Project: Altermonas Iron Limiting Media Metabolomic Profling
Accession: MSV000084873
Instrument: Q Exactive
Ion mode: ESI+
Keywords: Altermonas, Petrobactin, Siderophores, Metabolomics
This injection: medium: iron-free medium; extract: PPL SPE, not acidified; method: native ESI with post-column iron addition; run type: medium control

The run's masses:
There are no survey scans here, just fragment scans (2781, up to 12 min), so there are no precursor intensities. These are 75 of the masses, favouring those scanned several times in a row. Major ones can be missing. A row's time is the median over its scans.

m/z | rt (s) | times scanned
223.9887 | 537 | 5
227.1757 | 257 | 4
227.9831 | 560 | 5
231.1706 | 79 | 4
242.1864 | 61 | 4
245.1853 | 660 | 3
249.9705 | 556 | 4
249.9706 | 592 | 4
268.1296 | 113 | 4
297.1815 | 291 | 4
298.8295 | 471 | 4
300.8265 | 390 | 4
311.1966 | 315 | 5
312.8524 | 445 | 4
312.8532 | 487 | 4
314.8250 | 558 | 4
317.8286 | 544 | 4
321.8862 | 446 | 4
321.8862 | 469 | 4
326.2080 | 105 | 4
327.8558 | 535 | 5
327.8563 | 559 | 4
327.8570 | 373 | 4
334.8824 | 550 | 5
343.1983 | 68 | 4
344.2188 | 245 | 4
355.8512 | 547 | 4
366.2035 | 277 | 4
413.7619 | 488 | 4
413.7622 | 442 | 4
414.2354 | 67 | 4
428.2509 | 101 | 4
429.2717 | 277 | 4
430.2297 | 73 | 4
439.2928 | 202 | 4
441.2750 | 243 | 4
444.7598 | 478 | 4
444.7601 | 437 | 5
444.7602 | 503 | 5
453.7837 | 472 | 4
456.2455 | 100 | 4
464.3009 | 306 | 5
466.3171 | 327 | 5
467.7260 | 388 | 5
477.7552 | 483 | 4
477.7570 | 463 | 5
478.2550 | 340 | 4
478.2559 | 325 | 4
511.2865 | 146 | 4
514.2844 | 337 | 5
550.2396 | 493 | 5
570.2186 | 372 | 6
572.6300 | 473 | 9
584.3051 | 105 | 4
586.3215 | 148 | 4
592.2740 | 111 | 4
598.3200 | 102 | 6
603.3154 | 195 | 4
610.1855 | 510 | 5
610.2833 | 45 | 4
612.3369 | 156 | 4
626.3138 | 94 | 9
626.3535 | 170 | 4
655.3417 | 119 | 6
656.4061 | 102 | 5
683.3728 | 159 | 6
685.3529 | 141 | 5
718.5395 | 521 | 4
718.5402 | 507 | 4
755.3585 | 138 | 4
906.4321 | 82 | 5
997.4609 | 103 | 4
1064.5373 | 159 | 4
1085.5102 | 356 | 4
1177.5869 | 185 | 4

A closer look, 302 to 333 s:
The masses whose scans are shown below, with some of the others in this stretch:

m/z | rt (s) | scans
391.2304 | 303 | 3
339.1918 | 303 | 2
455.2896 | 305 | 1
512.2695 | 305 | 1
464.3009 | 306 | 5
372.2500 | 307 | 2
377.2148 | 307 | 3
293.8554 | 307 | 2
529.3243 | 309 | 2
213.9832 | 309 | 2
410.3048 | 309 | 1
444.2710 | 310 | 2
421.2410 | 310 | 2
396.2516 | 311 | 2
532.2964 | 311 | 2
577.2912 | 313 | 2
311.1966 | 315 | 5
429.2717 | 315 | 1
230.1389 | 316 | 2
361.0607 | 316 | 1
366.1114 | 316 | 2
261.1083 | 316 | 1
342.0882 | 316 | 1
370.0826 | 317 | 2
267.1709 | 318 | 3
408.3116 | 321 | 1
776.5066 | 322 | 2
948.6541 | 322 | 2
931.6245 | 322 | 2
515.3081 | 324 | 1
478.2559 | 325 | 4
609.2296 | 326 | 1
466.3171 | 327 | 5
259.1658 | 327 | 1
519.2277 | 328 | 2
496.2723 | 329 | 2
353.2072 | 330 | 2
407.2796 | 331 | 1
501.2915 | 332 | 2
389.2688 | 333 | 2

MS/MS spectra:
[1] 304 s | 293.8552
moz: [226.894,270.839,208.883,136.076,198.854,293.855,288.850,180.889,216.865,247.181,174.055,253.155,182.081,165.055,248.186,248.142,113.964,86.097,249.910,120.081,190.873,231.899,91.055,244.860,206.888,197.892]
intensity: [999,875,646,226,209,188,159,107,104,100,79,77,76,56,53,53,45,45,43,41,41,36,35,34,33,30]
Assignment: Likely inorganic or metal-containing ion.

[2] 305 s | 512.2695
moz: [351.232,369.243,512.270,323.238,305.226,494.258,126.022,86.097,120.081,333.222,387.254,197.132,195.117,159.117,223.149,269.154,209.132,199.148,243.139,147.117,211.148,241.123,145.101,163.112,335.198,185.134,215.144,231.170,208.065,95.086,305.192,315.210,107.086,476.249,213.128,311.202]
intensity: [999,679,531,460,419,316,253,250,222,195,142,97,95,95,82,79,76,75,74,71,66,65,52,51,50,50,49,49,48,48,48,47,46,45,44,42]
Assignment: Ion C26H42NO7S+, likely [M+H]+ of C26H41NO7S; structure open. Likely class: Steroids and steroid derivatives.
Peak formulas, by exact mass: m/z 86.097 C5H12N+; m/z 95.086 C7H11+; m/z 107.086 C8H11+; m/z 120.081 C8H10N+; m/z 126.022 C2H8NO3S+; m/z 145.101 C11H13+; m/z 147.117 C11H15+; m/z 159.117 C12H15+; m/z 163.112 C11H15O+; m/z 185.134 C14H17+; m/z 195.117 C15H15+; m/z 197.132 C15H17+; m/z 199.148 C15H19+; m/z 208.065 C7H14NO4S+; m/z 211.148 C16H19+; m/z 213.128 C15H17O+; m/z 215.144 C15H19O+; m/z 223.149 C17H19+; m/z 241.123 C16H17O2+; m/z 243.139 C16H19O2+; m/z 269.154 C18H21O2+; m/z 305.226 C23H29+; m/z 311.202 C21H27O2+; m/z 323.238 C23H31O+; m/z 333.222 C24H29O+; m/z 351.232 C24H31O2+; m/z 369.243 C24H33O3+; m/z 387.254 C24H35O4+; m/z 476.249 C26H38NO5S+; m/z 494.258 C26H40NO6S+; m/z 512.270 C26H42NO7S+ precursor

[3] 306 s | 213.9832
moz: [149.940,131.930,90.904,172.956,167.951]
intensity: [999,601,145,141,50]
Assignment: Likely inorganic or metal-containing ion.

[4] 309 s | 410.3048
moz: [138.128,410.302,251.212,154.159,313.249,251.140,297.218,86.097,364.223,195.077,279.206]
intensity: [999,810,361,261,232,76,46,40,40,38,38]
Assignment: Low-mass fragments fit 154.159 C10H20N+, 138.128 C9H16N+.

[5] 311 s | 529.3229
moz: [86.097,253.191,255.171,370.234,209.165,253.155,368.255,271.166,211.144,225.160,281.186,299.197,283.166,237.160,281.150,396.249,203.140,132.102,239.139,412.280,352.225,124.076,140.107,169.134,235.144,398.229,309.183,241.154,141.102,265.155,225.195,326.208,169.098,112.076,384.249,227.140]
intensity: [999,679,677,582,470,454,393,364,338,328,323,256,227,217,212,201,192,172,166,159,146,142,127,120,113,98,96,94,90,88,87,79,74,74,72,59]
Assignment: Low-mass fragments fit 169.098 C8H13N2O2+, 140.107 C8H14NO+, 132.102 C6H14NO2+, 124.076 C7H10NO+, 112.076 C6H10NO+, 86.097 C5H12N+.

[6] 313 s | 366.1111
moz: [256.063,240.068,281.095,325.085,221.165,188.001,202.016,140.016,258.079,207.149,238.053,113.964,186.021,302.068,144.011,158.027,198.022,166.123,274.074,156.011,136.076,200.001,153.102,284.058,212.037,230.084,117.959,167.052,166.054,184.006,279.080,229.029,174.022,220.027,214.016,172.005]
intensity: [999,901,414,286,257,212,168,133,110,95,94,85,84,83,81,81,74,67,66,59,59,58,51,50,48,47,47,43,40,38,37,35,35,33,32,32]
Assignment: Probably not a sample metabolite as such: iron adduct ion, FeC17H26O5+.

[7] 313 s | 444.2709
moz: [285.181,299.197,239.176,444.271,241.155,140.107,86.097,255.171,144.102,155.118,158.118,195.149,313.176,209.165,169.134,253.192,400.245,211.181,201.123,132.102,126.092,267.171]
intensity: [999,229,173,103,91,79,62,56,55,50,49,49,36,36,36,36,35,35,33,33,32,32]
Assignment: Ion C21H38N3O7+, likely [M+H]+ of C21H37N3O7; structure open. Likely class: Carboxylic acids and derivatives.
Peak formulas, by exact mass: m/z 86.097 C5H12N+; m/z 140.107 C8H14NO+; m/z 144.102 C7H14NO2+; m/z 155.118 C8H15N2O+; m/z 158.118 C8H16NO2+; m/z 195.149 C11H19N2O+; m/z 239.176 C13H23N2O2+; m/z 241.155 C12H21N2O3+; m/z 255.171 C13H23N2O3+; m/z 285.181 C14H25N2O4+; m/z 299.197 C15H27N2O4+; m/z 444.271 C21H38N3O7+ precursor

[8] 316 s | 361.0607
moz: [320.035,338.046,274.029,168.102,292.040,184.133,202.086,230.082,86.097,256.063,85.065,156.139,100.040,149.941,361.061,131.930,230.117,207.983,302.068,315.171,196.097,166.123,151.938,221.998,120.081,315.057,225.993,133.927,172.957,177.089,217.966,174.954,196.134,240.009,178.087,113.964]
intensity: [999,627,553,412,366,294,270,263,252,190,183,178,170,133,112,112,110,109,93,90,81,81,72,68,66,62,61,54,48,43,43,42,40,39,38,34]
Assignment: Low-mass fragments fit 156.139 C9H18NO+, 120.081 C8H10N+, 100.040 C4H6NO2+, 86.097 C5H12N+, 85.065 C5H9O+.

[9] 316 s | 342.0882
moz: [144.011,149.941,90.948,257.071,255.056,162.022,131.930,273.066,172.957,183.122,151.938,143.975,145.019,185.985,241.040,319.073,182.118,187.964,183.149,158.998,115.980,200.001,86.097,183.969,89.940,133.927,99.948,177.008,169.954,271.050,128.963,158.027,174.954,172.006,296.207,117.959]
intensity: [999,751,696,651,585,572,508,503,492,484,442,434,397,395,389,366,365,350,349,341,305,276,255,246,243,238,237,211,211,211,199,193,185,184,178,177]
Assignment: Probably not a sample metabolite as such: iron adduct ion, FeC13H22N2O5+.

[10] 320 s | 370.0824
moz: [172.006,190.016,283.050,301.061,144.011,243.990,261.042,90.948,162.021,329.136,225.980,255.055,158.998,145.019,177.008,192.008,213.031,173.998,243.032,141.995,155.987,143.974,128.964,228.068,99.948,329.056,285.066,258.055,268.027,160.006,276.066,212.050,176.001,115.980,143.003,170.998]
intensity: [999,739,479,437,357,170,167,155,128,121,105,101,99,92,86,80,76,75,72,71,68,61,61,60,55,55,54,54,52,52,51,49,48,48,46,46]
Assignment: Probably not a sample metabolite as such: iron adduct ion, FeC14H22N2O6+.

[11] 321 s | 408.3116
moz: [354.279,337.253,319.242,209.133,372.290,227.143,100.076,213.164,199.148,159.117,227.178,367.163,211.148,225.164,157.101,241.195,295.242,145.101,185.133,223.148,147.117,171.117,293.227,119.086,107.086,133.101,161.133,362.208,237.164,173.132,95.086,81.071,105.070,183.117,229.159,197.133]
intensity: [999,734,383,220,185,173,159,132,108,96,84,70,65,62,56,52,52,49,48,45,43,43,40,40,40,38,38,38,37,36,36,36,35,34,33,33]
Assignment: Level 3: related to the [M+H]+ ion of glycocholic acid, CC(CCC(=O)NCC(=O)O)C1CCC2C3C(O)CC4CC(O)CCC4(C)C3CC(O)C12C, with -C2H2O2 (-58.0055 Da). So [M+H]+ of C24H41NO4. The formula is firmer than the structure.
Peak formulas, by exact mass: m/z 81.071 C6H9+; m/z 100.076 C5H10NO+; m/z 107.086 C8H11+; m/z 119.086 C9H11+; m/z 133.101 C10H13+; m/z 145.101 C11H13+; m/z 147.117 C11H15+; m/z 157.101 C12H13+; m/z 159.117 C12H15+; m/z 161.133 C12H17+; m/z 171.117 C13H15+; m/z 173.132 C13H17+; m/z 183.117 C14H15+; m/z 185.133 C14H17+; m/z 197.133 C15H17+; m/z 199.148 C15H19+; m/z 209.133 C16H17+; m/z 211.148 C16H19+; m/z 213.164 C16H21+; m/z 223.148 C17H19+; m/z 293.227 C22H29+; m/z 295.242 C22H31+; m/z 319.242 C24H31+; m/z 337.253 C24H33O+; m/z 354.279 C24H36NO+; m/z 372.290 C24H38NO2+

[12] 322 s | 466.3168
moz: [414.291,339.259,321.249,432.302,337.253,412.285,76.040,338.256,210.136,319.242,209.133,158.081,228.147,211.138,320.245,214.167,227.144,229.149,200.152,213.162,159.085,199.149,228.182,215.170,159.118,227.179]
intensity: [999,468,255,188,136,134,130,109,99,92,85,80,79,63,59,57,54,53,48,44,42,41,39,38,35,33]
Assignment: The ion is C26H44NO6+.

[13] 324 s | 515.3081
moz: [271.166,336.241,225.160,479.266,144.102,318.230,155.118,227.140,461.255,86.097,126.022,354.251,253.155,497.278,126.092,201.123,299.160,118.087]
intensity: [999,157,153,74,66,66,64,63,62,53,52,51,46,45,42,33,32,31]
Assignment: Low-mass fragments fit 155.118 C8H15N2O+, 144.102 C7H14NO2+, 86.097 C5H12N+.

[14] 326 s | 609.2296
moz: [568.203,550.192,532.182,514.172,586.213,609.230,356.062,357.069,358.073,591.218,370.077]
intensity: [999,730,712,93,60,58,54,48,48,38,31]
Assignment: Formula candidates: C28H37N2O13+ 0.71; C39H34N2O3P+ 0.15. The first would be C28H36N2O13 as [M+H]+. If C28H37N2O13+: assigned product ions: 568.203 C26H34NO13+, 550.192 C26H32NO12+, 532.182 C26H30NO11+, 514.172 C26H28NO10+, 356.062 C14H14NO10+.

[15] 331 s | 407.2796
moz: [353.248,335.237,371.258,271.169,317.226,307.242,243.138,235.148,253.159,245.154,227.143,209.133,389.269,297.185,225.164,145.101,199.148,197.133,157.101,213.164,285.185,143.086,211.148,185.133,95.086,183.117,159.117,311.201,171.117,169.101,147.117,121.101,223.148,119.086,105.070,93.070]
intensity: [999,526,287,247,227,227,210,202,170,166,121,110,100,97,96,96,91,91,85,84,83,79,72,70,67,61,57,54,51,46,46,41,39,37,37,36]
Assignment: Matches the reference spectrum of 3-alpha-7-beta-12-keto. Formula C24H38O5, ion [M+H]+, structure CC(CCC(=O)O)C1CCC2C3C(O)CC4CC(O)CCC4(C)C3CC(=O)C12C. (Lipids and lipid-like molecules / Steroids and steroid derivatives).
Peak formulas, by exact mass: m/z 93.070 C7H9+; m/z 95.086 C7H11+; m/z 105.070 C8H9+; m/z 119.086 C9H11+; m/z 121.101 C9H13+; m/z 143.086 C11H11+; m/z 145.101 C11H13+; m/z 147.117 C11H15+; m/z 157.101 C12H13+; m/z 159.117 C12H15+; m/z 169.101 C13H13+; m/z 171.117 C13H15+; m/z 183.117 C14H15+; m/z 185.133 C14H17+; m/z 197.133 C15H17+; m/z 199.148 C15H19+; m/z 209.133 C16H17+; m/z 211.148 C16H19+; m/z 213.164 C16H21+; m/z 245.154 C16H21O2+; m/z 307.242 C23H31+; m/z 317.226 C24H29+; m/z 335.237 C24H31O+; m/z 353.248 C24H33O2+; m/z 371.258 C24H35O3+; m/z 389.269 C24H37O4+

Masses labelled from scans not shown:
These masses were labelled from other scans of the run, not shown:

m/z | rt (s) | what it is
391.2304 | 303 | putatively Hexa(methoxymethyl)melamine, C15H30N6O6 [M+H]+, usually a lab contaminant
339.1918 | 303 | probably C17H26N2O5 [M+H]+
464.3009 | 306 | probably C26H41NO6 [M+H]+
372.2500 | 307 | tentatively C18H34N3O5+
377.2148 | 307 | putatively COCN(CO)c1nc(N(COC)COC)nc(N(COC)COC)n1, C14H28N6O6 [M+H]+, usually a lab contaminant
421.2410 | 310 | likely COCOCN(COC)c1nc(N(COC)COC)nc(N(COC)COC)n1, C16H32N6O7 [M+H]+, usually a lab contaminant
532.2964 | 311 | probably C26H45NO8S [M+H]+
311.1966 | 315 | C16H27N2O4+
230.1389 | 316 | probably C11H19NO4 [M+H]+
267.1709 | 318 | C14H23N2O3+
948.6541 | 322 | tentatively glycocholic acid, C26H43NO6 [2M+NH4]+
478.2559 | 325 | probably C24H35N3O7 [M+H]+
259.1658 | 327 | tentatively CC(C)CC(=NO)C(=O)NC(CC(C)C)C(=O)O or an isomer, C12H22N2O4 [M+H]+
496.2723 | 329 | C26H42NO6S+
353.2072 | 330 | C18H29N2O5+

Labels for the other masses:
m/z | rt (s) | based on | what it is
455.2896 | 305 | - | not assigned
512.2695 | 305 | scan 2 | probably C26H41NO7S [M+H]+
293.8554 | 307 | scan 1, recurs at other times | probably an inorganic or metal-containing ion (perhaps background, or a peak's tail)
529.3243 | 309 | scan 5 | not assigned
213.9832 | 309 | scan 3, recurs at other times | probably an inorganic or metal-containing ion (perhaps background, or a peak's tail)
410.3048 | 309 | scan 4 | not assigned
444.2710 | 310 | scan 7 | probably C21H37N3O7 [M+H]+
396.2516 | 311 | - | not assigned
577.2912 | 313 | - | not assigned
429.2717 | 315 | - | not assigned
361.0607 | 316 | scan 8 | not assigned
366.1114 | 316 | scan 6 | probably an iron adduct ion
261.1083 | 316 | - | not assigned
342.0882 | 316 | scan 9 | probably an iron adduct ion
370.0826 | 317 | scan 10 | probably an iron adduct ion
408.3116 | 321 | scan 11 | probably C24H41NO4 [M+H]+
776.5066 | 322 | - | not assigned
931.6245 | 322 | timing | probably [2M+H]+ of the molecule that gives 948.6541 (tentatively glycocholic acid)
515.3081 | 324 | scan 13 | not assigned
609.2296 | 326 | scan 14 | not assigned
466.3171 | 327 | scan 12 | probably C26H44NO6+
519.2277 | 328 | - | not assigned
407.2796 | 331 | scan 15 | putatively 3-alpha-7-beta-12-keto, C24H38O5 [M+H]+
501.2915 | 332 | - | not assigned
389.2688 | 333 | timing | probably [M+H-H2O]+ of the molecule that gives 407.2796 (putatively 3-alpha-7-beta-12-keto)

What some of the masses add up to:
- At 322 s, 2 masses probably come from one molecule, tentatively glycocholic acid (C26H43NO6): 948.6541 [2M+NH4]+ and 931.6245 [2M+H]+.
- At 331 s, 2 masses probably come from one molecule, putatively 3-alpha-7-beta-12-keto (C24H38O5): 407.2796 [M+H]+ and 389.2688 [M+H-H2O]+.